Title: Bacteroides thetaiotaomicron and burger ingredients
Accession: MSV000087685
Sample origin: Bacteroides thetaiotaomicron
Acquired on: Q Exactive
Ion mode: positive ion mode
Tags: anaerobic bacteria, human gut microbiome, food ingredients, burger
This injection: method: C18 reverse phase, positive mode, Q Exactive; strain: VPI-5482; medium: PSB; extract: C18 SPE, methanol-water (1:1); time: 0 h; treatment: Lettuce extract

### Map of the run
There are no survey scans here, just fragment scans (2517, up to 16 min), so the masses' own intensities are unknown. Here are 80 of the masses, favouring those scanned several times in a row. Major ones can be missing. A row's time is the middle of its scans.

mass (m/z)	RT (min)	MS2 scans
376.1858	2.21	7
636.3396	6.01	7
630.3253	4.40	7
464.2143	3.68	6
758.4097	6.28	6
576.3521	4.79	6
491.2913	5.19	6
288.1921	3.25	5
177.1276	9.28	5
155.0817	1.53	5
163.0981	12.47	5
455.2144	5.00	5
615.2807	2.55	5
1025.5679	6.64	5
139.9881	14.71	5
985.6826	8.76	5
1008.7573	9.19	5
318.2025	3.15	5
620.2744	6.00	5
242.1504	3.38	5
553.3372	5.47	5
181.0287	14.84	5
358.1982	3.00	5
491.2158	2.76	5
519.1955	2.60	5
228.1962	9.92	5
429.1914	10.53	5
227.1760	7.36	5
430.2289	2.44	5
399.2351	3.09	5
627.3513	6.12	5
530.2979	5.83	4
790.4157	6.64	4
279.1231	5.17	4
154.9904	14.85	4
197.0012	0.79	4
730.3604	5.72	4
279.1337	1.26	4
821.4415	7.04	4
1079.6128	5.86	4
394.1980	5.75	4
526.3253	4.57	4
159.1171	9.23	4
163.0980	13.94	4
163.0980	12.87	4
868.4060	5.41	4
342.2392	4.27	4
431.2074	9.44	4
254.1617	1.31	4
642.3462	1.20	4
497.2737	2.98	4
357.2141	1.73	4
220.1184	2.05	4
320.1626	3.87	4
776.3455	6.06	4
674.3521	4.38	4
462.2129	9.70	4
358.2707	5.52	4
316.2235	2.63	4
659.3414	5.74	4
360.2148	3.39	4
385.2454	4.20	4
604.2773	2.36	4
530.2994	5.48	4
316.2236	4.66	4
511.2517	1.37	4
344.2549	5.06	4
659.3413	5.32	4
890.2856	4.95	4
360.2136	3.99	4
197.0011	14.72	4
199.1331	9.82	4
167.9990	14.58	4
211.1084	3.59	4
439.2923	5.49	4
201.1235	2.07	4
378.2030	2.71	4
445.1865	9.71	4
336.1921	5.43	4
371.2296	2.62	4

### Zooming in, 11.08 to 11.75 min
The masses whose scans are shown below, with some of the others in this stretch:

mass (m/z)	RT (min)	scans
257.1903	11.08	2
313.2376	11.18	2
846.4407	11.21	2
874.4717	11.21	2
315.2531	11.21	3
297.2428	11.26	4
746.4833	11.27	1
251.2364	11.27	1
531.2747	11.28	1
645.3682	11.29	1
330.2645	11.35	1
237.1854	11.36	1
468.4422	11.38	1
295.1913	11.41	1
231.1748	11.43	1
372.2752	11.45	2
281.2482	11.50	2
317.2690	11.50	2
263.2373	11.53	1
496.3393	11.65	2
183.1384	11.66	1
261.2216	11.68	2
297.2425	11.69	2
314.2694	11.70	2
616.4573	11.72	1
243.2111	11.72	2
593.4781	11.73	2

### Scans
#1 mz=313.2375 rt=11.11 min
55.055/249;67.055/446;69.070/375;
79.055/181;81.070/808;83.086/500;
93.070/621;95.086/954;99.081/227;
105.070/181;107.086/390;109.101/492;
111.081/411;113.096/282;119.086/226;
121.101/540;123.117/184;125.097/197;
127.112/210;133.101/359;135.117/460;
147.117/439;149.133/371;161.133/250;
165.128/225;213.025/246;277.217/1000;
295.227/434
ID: Tentatively the lipid FA 18:1;O3 (C18H34O5, [M+H-H2O]+).
Peak formulas, by exact mass:
- m/z 55.055 C4H7+
- m/z 67.055 C5H7+
- m/z 69.070 C5H9+
- m/z 79.055 C6H7+
- m/z 81.070 C6H9+
- m/z 83.086 C6H11+
- m/z 93.070 C7H9+
- m/z 95.086 C7H11+
- m/z 99.081 C6H11O+
- m/z 105.070 C8H9+
- m/z 107.086 C8H11+
- m/z 109.101 C8H13+
- m/z 111.081 C7H11O+
- m/z 113.096 C7H13O+
- m/z 119.086 C9H11+
- m/z 121.101 C9H13+
- m/z 123.117 C9H15+
- m/z 125.097 C8H13O+
- m/z 127.112 C8H15O+
- m/z 133.101 C10H13+
- m/z 135.117 C10H15+
- m/z 147.117 C11H15+
- m/z 149.133 C11H17+
- m/z 161.133 C12H17+
- m/z 165.128 C11H17O+
- m/z 277.217 C18H29O2+ loss of 2 H2O
- m/z 295.227 C18H31O3+ loss of H2O

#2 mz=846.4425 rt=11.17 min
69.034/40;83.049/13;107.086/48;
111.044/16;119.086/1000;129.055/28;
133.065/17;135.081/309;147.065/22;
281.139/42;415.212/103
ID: Small ions: 135.081 C9H11O+, 119.086 C9H11+. Formula: undetermined. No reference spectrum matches.

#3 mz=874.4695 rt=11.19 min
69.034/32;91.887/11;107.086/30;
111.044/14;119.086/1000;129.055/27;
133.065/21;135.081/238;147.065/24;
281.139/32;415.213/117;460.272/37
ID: Small ions: 135.081 C9H11O+, 119.086 C9H11+. Formula: undetermined. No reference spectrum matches.

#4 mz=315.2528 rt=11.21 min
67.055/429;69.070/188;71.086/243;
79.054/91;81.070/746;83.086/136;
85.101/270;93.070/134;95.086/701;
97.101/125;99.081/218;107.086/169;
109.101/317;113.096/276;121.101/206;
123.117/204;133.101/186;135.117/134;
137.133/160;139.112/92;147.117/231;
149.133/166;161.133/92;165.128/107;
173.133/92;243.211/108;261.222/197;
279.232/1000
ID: C18H35O4+; most likely C18H34O4 as [M+H]+. No structure assigned.
Peak formulas, by exact mass:
- m/z 67.055 C5H7+
- m/z 69.070 C5H9+
- m/z 71.086 C5H11+
- m/z 79.054 C6H7+
- m/z 81.070 C6H9+
- m/z 83.086 C6H11+
- m/z 85.101 C6H13+
- m/z 93.070 C7H9+
- m/z 95.086 C7H11+
- m/z 97.101 C7H13+
- m/z 99.081 C6H11O+
- m/z 107.086 C8H11+
- m/z 109.101 C8H13+
- m/z 113.096 C7H13O+
- m/z 121.101 C9H13+
- m/z 123.117 C9H15+
- m/z 133.101 C10H13+
- m/z 135.117 C10H15+
- m/z 137.133 C10H17+
- m/z 139.112 C9H15O+
- m/z 147.117 C11H15+
- m/z 149.133 C11H17+
- m/z 161.133 C12H17+
- m/z 165.128 C11H17O+
- m/z 173.133 C13H17+
- m/z 243.211 C18H27+
- m/z 261.222 C18H29O+ loss of 3 H2O
- m/z 279.232 C18H31O2+ loss of 2 H2O

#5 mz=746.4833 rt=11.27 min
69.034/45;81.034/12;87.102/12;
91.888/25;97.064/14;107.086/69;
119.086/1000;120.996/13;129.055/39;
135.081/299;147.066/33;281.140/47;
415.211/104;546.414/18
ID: Small ions: 135.081 C9H11O+, 119.086 C9H11+, 107.086 C8H11+. Formula candidates: C42H68NO10+ 0.29. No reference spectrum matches.

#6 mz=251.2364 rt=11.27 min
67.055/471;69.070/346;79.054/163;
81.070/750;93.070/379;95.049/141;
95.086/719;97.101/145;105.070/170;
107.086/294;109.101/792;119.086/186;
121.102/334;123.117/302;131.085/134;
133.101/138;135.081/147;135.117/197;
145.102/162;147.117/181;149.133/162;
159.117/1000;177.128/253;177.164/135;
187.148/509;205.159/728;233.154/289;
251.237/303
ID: Small ions: 149.133 C11H17+, 135.117 C10H15+, 123.117 C9H15+, 121.102 C9H13+, 109.101 C8H13+, 107.086 C8H11+, 97.101 C7H13+, 95.086 C7H11+, 95.049 C6H7O+, 93.070 C7H9+, 81.070 C6H9+, 79.054 C6H7+, 69.070 C5H9+, 67.055 C5H7+. Formula: undetermined. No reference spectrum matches.

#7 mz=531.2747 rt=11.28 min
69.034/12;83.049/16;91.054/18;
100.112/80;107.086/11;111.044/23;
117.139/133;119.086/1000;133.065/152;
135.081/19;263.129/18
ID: Small ions: 119.086 C9H11+, 117.139 C6H17N2+, 100.112 C6H14N+. Formula candidates: C25H43N2O8S+ 0.11. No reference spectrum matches.

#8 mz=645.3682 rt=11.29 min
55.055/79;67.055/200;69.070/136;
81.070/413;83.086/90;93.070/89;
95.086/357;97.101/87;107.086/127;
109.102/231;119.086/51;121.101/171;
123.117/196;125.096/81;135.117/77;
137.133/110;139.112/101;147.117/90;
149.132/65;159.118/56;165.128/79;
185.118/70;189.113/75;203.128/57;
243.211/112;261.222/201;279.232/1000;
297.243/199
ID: Small ions: 165.128 C11H17O+, 159.118 C12H15+, 149.132 C11H17+, 147.117 C11H15+, 139.112 C9H15O+, 137.133 C10H17+, 135.117 C10H15+, 125.096 C8H13O+, 123.117 C9H15+, 121.101 C9H13+, 119.086 C9H11+, 109.102 C8H13+, 107.086 C8H11+, 97.101 C7H13+, 95.086 C7H11+, 93.070 C7H9+, 83.086 C6H11+, 81.070 C6H9+, 69.070 C5H9+, 67.055 C5H7+, 55.055 C4H7+. Formula candidates: C29H57O15+ 0.40. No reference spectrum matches.

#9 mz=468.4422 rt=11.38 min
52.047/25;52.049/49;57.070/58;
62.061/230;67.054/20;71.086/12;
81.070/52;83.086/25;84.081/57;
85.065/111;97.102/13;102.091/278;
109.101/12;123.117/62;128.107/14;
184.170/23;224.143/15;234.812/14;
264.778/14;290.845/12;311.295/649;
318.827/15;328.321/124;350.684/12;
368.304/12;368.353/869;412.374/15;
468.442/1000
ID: Likely CCCCCCCCCCCCCCCCCC(=O)OCCN1C(C)(C)CC(O)CC1(C)C or a close isomer (C29H57NO3, [M+H]+).
Peak formulas, by exact mass:
- m/z 57.070 C4H9+
- m/z 62.061 C2H8NO+
- m/z 81.070 C6H9+
- m/z 84.081 C5H10N+
- m/z 85.065 C5H9O+
- m/z 102.091 C5H12NO+
- m/z 123.117 C9H15+
- m/z 311.295 C20H39O2+
- m/z 328.321 C20H42NO2+
- m/z 368.353 C23H46NO2+
- m/z 468.442 precursor

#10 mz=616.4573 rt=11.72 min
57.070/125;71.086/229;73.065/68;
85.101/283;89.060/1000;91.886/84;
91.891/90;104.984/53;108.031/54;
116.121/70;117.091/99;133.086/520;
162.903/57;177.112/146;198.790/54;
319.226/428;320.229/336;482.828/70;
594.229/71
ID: Small ions: 133.086 C6H13O3+, 89.060 C4H9O2+, 85.101 C6H13+, 73.065 C4H9O+, 71.086 C5H11+, 57.070 C4H9+. Possible markers: 133.086 (polyethylene glycol unit), 89.060 (polyethylene glycol unit). Formula: undetermined. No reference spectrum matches.

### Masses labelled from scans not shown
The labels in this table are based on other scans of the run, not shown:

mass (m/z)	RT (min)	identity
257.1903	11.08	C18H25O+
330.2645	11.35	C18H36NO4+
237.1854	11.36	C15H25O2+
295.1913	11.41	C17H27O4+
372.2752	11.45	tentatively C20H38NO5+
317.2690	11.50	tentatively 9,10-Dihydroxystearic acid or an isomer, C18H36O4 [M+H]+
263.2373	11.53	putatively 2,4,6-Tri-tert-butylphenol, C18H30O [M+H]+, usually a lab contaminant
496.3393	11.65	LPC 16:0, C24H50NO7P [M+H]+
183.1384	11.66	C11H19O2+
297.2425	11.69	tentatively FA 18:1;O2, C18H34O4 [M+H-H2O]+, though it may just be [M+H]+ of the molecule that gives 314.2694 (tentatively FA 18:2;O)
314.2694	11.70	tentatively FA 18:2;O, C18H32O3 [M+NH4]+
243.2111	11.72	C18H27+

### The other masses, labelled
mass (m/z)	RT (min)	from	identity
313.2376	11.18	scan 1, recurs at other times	tentatively FA 18:1;O3, C18H34O5 [M+H-H2O]+ (perhaps background, or a peak's tail)
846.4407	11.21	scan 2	unassigned
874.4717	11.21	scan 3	unassigned
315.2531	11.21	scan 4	probably C18H34O4 [M+H]+
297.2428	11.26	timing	probably [M+H-H2O]+ of the molecule that gives 315.2531 (C18H34O4)
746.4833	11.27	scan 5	unassigned
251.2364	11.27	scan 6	unassigned
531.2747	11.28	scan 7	unassigned
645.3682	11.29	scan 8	unassigned
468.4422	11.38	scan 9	likely CCCCCCCCCCCCCCCCCC(=O)OCCN1C(C)(C)CC(O)CC1(C)C or an isomer, C29H57NO3 [M+H]+, usually a lab contaminant
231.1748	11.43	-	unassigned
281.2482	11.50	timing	probably [M+H-2H2O]+ of the molecule that gives 317.2690 (tentatively 9,10-Dihydroxystearic acid or an isomer)
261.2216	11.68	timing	probably [M+H-2H2O]+ of the molecule that gives 314.2694 (tentatively FA 18:2;O)
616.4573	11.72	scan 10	unassigned
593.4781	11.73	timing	probably [2M+H]+ of the molecule that gives 314.2694 (tentatively FA 18:2;O)

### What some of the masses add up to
- At 11.21 min, 2 masses probably come from one molecule, C18H34O4: 315.2531 [M+H]+ and 297.2428 [M+H-H2O]+.
- At 11.50 min, 2 masses probably come from one molecule, tentatively 9,10-Dihydroxystearic acid or an isomer (C18H36O4): 317.2690 [M+H]+ and 281.2482 [M+H-2H2O]+.
- At 11.70 min, 3 masses probably come from one molecule, tentatively FA 18:2;O (C18H32O3): 314.2694 [M+NH4]+, 261.2216 [M+H-2H2O]+ and 593.4781 [2M+H]+.